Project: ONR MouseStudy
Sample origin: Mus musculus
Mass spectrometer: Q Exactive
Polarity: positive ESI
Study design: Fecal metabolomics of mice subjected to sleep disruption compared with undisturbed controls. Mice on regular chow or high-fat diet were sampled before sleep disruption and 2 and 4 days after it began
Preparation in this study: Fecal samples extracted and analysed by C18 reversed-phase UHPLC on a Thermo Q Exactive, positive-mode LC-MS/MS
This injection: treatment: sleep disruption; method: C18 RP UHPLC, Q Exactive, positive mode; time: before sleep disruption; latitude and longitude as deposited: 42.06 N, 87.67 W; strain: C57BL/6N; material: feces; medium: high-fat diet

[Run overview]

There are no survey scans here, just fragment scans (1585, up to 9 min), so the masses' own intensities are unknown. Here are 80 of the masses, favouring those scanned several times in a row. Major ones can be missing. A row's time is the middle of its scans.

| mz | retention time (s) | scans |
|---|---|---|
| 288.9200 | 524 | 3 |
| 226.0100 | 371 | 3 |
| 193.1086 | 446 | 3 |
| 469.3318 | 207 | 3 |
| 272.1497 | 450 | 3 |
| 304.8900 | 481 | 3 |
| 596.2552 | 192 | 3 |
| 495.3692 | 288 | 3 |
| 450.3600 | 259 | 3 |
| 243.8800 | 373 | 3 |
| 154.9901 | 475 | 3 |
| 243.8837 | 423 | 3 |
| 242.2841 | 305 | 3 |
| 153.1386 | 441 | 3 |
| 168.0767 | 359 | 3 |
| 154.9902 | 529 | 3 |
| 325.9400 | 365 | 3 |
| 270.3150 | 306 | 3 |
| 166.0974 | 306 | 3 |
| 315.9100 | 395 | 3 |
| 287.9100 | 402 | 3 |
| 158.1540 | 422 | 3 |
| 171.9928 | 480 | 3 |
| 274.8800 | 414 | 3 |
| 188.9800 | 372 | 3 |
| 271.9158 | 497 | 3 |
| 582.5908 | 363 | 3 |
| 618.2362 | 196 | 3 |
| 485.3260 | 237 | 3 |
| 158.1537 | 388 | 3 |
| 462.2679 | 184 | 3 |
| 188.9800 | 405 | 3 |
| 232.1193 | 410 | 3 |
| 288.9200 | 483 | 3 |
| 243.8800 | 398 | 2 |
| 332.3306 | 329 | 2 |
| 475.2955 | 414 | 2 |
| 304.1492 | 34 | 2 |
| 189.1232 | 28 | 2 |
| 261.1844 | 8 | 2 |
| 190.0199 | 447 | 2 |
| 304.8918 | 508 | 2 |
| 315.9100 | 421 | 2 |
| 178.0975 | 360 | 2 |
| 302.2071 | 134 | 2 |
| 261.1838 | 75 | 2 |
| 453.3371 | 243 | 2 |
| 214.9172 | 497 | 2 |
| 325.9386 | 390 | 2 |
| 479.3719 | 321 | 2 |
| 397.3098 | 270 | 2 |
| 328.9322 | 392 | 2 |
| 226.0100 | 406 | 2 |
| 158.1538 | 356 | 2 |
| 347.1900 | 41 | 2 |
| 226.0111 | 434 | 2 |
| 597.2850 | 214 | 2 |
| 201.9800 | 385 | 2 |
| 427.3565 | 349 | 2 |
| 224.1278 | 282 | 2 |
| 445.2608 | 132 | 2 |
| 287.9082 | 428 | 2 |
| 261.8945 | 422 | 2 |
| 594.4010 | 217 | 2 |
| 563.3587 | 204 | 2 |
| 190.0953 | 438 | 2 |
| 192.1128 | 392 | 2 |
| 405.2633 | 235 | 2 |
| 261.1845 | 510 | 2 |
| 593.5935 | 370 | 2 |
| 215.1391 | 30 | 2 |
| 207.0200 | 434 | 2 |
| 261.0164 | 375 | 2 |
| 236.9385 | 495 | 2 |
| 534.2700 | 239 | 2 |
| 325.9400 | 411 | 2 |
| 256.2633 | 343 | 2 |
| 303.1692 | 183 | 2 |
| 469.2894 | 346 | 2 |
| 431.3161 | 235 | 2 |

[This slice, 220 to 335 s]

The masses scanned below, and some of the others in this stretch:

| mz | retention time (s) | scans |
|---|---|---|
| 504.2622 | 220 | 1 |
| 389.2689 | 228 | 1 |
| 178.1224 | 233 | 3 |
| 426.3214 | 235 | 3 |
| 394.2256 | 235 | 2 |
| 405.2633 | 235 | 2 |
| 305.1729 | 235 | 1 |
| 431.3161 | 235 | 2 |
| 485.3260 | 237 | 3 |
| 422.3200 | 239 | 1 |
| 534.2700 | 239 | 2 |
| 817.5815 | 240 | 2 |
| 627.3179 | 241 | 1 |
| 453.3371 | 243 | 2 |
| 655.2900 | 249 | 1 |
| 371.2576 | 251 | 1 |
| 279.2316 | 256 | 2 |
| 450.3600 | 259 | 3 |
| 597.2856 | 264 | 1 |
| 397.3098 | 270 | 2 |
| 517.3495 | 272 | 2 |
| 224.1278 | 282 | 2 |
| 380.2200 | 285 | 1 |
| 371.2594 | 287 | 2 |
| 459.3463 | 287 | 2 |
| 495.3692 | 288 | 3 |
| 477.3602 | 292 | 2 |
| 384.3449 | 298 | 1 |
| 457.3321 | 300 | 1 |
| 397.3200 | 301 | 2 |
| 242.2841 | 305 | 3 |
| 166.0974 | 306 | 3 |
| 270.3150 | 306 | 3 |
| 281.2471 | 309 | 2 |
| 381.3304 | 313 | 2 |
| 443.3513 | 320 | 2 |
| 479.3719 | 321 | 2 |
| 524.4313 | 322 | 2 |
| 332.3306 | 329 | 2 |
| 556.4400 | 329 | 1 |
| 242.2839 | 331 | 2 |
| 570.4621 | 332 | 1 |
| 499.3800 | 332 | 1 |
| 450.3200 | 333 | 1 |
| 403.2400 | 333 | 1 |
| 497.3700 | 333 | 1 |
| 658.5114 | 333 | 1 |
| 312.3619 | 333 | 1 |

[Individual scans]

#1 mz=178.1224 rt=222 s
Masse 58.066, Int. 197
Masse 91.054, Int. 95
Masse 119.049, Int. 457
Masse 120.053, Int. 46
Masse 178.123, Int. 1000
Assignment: Ion formula C11H16NO+; adduct and structure open.
Peak formulas, by exact mass:
  58.066 C3H8N+ (loss of C8H8O)
  91.054 C7H7+ (loss of C4H9NO)
  119.049 C8H7O+ (loss of C3H9N)
  178.123 C11H16NO+ precursor
Chance of each structure for C11H16NO [M]+:
  (3-formylphenyl)methyl-trimethylazanium, C[N+](C)(C)Cc1cccc(C=O)c1, p=0.34
  (2-formylphenyl)methyl-trimethylazanium, C[N+](C)(C)Cc1ccccc1C=O, p=0.27
  trimethyl(phenacyl)azanium, C[N+](C)(C)CC(=O)c1ccccc1, p=0.16
  (4-formylphenyl)methyl-trimethylazanium, C[N+](C)(C)Cc1ccc(C=O)cc1, p=0.04
  something else, p=0.19

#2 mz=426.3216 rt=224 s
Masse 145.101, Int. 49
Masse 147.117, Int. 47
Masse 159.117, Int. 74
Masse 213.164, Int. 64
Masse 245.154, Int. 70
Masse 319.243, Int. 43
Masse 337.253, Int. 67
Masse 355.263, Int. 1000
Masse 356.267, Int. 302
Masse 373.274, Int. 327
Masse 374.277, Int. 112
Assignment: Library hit: cholic acid; C24H40O5; [M+NH4]+; CC(CCC(=O)O)C1CCC2C3C(O)CC4CC(O)CCC4(C)C3CC(O)C12C.
Peak formulas, by exact mass:
  145.101 C11H13+
  147.117 C11H15+
  159.117 C12H15+
  213.164 C16H21+
  337.253 C24H33O+
  355.263 C24H35O2+
  373.274 C24H37O3+ (loss of 2 H2O + NH3)

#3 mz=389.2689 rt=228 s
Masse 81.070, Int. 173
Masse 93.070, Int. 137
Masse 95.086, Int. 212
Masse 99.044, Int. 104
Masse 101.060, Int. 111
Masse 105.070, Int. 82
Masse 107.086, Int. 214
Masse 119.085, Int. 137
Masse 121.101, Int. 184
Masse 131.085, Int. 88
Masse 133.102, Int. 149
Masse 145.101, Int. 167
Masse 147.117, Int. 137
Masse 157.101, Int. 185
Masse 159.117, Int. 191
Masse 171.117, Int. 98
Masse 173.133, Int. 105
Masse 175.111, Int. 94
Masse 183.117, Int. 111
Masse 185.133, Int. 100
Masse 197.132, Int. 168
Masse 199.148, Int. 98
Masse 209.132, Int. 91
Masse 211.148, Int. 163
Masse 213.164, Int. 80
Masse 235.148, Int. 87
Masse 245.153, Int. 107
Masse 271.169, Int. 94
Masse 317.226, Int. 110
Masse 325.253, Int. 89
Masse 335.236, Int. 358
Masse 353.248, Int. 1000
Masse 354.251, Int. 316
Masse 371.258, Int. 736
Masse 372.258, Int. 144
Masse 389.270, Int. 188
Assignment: Ion formula C24H37O4+; adduct and structure open. Class: Steroids and steroid derivatives.
Peak formulas, by exact mass:
  81.070 C6H9+
  93.070 C7H9+
  95.086 C7H11+
  99.044 C5H7O2+
  101.060 C5H9O2+
  105.070 C8H9+
  107.086 C8H11+
  119.085 C9H11+
  121.101 C9H13+
  131.085 C10H11+
  133.102 C10H13+
  145.101 C11H13+
  147.117 C11H15+
  157.101 C12H13+
  159.117 C12H15+
  171.117 C13H15+
  173.133 C13H17+
  175.111 C12H15O+
  183.117 C14H15+
  185.133 C14H17+
  197.132 C15H17+ (loss of C9H20O4)
  199.148 C15H19+ (loss of C9H18O4)
  209.132 C16H17+
  211.148 C16H19+ (loss of C8H18O4)
  213.164 C16H21+ (loss of C8H16O4)
  245.153 C16H21O2+ (loss of C8H16O2)
  271.169 C18H23O2+ (loss of C6H14O2)
  317.226 C24H29+
  325.253 C23H33O+ (loss of CH2O2 + H2O)
  335.236 C24H31O+ (loss of 3 H2O)
  353.248 C24H33O2+ (loss of 2 H2O)
  371.258 C24H35O3+ (loss of H2O)
  389.270 C24H37O4+ precursor

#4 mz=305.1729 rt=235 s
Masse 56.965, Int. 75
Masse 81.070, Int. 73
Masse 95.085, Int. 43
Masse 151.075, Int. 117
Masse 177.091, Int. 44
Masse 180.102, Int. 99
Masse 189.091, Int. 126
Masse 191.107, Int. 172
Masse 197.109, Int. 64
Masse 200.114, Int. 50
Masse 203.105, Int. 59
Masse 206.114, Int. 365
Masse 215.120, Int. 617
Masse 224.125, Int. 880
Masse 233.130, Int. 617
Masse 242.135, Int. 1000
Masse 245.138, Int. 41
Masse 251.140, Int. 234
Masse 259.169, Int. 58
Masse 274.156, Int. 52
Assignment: Best ion formula, uncertain: C18H25O4+. The call may need more than this one scan. Some main peaks are unassigned, so the spectrum may be mixed.

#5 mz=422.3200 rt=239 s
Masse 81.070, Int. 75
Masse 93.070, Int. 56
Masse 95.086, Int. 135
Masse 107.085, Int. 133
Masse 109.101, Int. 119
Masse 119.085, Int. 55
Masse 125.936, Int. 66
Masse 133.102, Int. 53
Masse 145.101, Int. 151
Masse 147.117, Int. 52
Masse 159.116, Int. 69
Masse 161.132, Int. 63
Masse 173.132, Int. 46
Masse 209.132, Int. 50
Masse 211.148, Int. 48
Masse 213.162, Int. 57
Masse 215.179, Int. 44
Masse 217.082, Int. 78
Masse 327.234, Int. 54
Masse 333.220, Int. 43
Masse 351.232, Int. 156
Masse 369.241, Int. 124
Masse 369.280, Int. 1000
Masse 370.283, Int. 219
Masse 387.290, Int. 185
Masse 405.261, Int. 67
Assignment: Small ions: 161.132 C12H17+, 159.116 C12H15+, 147.117 C11H15+, 145.101 C11H13+, 133.102 C10H13+, 119.085 C9H11+, 109.101 C8H13+, 107.085 C8H11+, 95.086 C7H11+, 93.070 C7H9+, 81.070 C6H9+.

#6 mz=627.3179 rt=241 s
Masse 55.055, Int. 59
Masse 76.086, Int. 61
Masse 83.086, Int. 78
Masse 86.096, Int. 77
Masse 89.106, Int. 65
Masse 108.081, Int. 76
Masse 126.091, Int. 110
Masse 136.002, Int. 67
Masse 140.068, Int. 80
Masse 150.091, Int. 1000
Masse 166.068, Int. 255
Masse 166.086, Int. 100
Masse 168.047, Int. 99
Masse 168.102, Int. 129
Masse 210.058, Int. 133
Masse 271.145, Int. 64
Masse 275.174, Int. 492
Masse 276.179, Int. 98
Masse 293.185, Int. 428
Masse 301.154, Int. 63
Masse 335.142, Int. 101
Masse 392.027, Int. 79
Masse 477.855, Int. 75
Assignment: Ion C33H47N4O6S+, likely [M+H]+ of C33H46N4O6S; structure open.
Peak formulas, by exact mass:
  55.055 C4H7+
  83.086 C6H11+
  86.096 C5H12N+
  108.081 C7H10N+
  126.091 C7H12NO+
  150.091 C9H12NO+
  166.068 C9H12NS+
  166.086 C9H12NO2+
  168.047 C8H10NOS+
  168.102 C9H14NO2+
  210.058 C10H12NO2S+
  275.174 C16H23N2O2+
  293.185 C16H25N2O3+

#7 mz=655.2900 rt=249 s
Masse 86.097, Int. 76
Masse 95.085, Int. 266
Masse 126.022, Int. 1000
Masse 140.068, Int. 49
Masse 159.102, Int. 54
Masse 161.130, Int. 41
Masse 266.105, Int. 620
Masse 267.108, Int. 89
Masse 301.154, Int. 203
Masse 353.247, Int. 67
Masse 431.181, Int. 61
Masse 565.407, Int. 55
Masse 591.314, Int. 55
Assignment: Small ions: 159.102 C8H15O3+, 95.085 C7H11+, 86.097 C5H12N+.

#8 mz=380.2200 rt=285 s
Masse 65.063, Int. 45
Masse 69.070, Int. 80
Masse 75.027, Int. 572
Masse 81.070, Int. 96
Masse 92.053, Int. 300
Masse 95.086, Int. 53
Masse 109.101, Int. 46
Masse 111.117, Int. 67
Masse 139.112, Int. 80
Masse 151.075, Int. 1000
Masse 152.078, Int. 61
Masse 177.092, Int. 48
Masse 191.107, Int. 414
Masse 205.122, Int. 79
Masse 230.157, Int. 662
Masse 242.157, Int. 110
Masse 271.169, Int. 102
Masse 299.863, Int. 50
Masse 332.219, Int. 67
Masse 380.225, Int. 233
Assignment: Small ions: 111.117 C8H15+, 95.086 C7H11+, 81.070 C6H9+, 69.070 C5H9+.

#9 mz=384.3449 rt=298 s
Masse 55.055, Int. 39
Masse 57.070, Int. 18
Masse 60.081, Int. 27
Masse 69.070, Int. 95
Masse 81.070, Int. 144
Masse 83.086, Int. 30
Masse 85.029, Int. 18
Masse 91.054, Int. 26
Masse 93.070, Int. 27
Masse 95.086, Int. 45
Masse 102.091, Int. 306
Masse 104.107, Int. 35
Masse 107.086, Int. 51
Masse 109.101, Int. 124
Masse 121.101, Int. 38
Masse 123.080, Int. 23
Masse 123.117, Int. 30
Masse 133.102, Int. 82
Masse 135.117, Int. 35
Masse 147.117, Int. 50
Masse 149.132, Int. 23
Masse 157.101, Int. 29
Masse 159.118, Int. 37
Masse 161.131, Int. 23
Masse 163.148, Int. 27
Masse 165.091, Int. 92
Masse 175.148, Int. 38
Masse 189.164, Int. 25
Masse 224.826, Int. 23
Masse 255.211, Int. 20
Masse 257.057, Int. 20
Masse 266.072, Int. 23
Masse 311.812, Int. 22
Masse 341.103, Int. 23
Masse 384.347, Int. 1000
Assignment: Small ions: 163.148 C12H19+, 159.118 C12H15+, 157.101 C12H13+, 149.132 C11H17+, 147.117 C11H15+, 135.117 C10H15+, 133.102 C10H13+, 123.117 C9H15+, 121.101 C9H13+, 109.101 C8H13+, 107.086 C8H11+, 104.107 C5H14NO+, 95.086 C7H11+, 93.070 C7H9+, 91.054 C7H7+, 85.029 C4H5O2+, 83.086 C6H11+, 81.070 C6H9+, 69.070 C5H9+, 60.081 C3H10N+, 57.070 C4H9+, 55.055 C4H7+. Candidate ion formulas, none certain: C23H46NO3+ 0.48.

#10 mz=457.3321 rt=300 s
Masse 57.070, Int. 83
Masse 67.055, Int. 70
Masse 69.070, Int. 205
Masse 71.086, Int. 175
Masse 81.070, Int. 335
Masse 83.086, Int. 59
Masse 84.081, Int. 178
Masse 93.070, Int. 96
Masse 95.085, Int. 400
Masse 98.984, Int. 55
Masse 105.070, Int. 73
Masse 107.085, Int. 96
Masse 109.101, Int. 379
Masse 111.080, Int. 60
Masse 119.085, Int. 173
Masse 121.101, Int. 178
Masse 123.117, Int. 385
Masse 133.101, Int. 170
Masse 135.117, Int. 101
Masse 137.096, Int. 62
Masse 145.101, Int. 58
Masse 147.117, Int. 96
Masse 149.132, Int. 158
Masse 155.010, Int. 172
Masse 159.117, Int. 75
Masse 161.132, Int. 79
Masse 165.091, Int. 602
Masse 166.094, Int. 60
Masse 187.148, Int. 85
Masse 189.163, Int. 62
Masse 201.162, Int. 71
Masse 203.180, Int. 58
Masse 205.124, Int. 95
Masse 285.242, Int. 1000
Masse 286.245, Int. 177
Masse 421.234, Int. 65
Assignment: Small ions: 161.132 C12H17+, 159.117 C12H15+, 149.132 C11H17+, 147.117 C11H15+, 145.101 C11H13+, 135.117 C10H15+, 133.101 C10H13+, 123.117 C9H15+, 121.101 C9H13+, 119.085 C9H11+, 109.101 C8H13+, 107.085 C8H11+, 105.070 C8H9+, 95.085 C7H11+, 93.070 C7H9+, 84.081 C5H10N+, 83.086 C6H11+, 81.070 C6H9+, 71.086 C5H11+, 69.070 C5H9+, 67.055 C5H7+, 57.070 C4H9+. Possible markers: 84.081 (lysine or pipecolate immonium).

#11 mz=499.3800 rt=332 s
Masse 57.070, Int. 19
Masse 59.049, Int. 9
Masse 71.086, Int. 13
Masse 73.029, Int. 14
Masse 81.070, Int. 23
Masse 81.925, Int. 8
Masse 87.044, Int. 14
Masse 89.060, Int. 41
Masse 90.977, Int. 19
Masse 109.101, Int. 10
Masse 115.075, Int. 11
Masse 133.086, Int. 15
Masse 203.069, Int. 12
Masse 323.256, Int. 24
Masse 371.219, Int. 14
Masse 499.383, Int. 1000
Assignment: Small ions: 109.101 C8H13+, 89.060 C4H9O2+, 87.044 C4H7O2+, 81.070 C6H9+, 73.029 C3H5O2+, 71.086 C5H11+, 59.049 C3H7O+, 57.070 C4H9+. Possible markers: 89.060 (polyethylene glycol unit).

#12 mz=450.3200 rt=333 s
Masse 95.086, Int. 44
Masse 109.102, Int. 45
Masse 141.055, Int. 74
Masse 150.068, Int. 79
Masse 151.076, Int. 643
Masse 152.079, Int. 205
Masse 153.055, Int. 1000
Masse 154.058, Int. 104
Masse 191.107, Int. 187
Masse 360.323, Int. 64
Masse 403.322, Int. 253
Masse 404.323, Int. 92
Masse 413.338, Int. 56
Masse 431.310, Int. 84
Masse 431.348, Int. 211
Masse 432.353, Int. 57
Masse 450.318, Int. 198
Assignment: Best ion formula, uncertain: C24H45NNaO5+. This ion alone may not settle the call.
Peak formulas, by exact mass:
  95.086 C7H11+
  109.102 C8H13+
  141.055 C7H9O3+
  151.076 C9H11O2+
  153.055 C8H9O3+
  191.107 C12H15O2+
  360.323 C22H43NNaO+ (loss of C2H2O4)
  450.318 C24H45NNaO5+ precursor

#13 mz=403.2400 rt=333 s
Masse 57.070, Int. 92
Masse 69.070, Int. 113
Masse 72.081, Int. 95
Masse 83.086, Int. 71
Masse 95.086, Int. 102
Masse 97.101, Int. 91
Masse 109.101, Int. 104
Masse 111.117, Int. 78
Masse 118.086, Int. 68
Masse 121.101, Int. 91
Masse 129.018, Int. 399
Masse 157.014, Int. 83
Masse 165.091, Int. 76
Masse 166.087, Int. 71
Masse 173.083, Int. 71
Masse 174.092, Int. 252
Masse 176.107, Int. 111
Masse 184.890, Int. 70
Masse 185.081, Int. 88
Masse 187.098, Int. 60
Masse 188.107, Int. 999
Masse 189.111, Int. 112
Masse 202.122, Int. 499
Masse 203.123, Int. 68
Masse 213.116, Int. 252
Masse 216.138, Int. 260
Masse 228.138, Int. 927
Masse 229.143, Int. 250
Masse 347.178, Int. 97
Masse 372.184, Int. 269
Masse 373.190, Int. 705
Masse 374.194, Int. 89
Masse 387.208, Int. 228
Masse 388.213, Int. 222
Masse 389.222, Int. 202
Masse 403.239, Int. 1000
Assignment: Small ions: 166.087 C9H12NO2+, 121.101 C9H13+, 118.086 C5H12NO2+, 111.117 C8H15+, 109.101 C8H13+, 97.101 C7H13+, 95.086 C7H11+, 83.086 C6H11+, 72.081 C4H10N+, 69.070 C5H9+, 57.070 C4H9+.

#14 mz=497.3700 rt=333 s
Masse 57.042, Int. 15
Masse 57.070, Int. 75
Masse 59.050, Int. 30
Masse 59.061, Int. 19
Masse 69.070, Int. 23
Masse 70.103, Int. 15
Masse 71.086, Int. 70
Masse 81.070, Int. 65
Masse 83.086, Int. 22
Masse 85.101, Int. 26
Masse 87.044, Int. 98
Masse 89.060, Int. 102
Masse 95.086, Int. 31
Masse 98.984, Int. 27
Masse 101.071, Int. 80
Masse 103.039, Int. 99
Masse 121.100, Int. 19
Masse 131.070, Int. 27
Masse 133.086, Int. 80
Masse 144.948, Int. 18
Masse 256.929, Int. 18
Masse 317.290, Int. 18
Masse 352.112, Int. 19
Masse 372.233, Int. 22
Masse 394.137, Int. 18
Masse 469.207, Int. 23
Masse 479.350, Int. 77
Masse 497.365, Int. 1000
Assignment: Small ions: 103.039 C4H7O3+, 101.071 C4H9N2O+, 95.086 C7H11+, 89.060 C4H9O2+, 87.044 C4H7O2+, 85.101 C6H13+, 83.086 C6H11+, 81.070 C6H9+, 71.086 C5H11+, 69.070 C5H9+, 59.061 C2H7N2+, 59.050 C3H7O+, 57.070 C4H9+. Possible markers: 89.060 (polyethylene glycol unit).

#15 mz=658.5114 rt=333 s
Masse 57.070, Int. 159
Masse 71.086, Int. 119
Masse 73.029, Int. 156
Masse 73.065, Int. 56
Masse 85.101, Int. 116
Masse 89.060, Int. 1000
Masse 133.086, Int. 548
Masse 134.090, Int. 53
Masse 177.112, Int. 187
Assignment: [M+NH4]+ of C33H68O11; a weak lead is C13-Alcohol-10-ethoxylate, CCCCCCCCCCCCCOCCOCCOCCOCCOCCOCCOCCOCCOCCOCCO or something close to it. Class: Organooxygen compounds.
Peak formulas, by exact mass:
  57.070 C4H9+
  71.086 C5H11+
  73.029 C3H5O2+
  73.065 C4H9O+
  85.101 C6H13+
  89.060 C4H9O2+
  133.086 C6H13O3+
  177.112 C8H17O4+
Chance of each structure for C33H68O11 [M+NH4]+:
  C13-Alcohol-10-ethoxylate, CCCCCCCCCCCCCOCCOCCOCCOCCOCCOCCOCCOCCOCCOCCO, p=0.38
  CC(C)CCCCCCCCCCOCCOCCOCCOCCOCCOCCOCCOCCOCCOCCO, p=0.04
  something else, p=0.58

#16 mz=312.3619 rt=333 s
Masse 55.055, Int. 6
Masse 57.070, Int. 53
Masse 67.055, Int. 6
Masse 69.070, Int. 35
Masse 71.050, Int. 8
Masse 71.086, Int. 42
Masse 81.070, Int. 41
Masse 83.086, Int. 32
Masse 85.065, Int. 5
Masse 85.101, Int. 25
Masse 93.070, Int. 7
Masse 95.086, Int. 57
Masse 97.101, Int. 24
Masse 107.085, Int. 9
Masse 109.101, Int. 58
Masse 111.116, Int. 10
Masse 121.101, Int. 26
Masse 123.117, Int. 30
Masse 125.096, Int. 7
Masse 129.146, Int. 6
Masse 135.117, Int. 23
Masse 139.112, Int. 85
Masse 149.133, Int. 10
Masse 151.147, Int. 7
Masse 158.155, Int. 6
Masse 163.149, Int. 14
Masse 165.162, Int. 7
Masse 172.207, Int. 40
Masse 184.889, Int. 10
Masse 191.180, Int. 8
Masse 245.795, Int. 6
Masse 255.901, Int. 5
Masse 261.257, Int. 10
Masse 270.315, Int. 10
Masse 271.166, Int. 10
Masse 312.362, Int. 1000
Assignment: Best ion formula, uncertain: C21H46N+. This scan alone may not settle the call.

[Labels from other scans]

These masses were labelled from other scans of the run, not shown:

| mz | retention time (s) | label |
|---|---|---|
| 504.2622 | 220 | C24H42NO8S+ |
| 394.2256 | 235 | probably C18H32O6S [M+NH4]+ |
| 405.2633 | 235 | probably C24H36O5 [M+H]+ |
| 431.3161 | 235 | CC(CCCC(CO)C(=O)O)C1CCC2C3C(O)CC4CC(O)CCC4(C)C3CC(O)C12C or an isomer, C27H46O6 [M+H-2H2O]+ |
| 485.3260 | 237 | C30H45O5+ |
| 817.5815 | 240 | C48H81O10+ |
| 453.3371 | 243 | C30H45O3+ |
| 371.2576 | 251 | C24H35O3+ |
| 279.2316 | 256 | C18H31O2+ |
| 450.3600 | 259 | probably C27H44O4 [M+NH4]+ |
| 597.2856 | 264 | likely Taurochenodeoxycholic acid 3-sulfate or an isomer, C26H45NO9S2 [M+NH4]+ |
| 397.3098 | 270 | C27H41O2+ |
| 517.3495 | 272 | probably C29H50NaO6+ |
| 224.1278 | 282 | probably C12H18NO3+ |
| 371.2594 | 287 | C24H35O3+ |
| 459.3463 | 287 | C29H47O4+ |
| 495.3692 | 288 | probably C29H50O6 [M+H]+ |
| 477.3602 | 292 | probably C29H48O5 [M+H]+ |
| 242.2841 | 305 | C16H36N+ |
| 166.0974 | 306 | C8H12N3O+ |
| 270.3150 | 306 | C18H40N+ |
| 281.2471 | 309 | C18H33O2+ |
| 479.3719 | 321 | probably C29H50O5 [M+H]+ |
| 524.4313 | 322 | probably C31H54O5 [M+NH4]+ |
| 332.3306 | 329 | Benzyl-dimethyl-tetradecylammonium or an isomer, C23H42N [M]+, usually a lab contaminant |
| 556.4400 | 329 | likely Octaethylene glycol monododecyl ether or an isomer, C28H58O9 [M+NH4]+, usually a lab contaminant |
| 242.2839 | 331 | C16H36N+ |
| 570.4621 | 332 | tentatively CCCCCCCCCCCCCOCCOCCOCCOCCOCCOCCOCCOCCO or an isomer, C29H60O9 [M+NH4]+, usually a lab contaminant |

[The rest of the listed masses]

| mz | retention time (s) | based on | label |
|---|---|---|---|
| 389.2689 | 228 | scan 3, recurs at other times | C24H37O4+ (perhaps background, or a peak's tail) |
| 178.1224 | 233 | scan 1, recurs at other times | C11H16NO+ (perhaps background, or a peak's tail) |
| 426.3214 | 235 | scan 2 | putatively cholic acid, C24H40O5 [M+NH4]+ |
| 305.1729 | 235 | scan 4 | tentatively C18H25O4+ (the spectrum may be mixed) |
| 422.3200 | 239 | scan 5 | unassigned |
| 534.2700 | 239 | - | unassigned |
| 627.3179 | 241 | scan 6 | probably C33H46N4O6S [M+H]+ |
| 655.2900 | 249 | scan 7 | unassigned |
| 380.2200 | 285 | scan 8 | unassigned |
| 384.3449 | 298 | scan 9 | unassigned |
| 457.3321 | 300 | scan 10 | unassigned |
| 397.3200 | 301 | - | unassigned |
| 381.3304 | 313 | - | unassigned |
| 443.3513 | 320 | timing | probably [M+H-2H2O]+ of the molecule that gives 479.3719 (C29H50O5) |
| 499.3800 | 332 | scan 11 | unassigned |
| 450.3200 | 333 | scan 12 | tentatively C24H45NNaO5+ |
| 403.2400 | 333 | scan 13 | unassigned |
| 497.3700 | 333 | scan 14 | unassigned |
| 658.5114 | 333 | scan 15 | tentatively C13-Alcohol-10-ethoxylate or an isomer, C33H68O11 [M+NH4]+, usually a lab contaminant |
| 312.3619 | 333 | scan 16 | tentatively C21H46N+ |

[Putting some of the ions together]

- At 321 s, 2 masses probably come from one molecule, C29H50O5: 479.3719 [M+H]+ and 443.3513 [M+H-2H2O]+.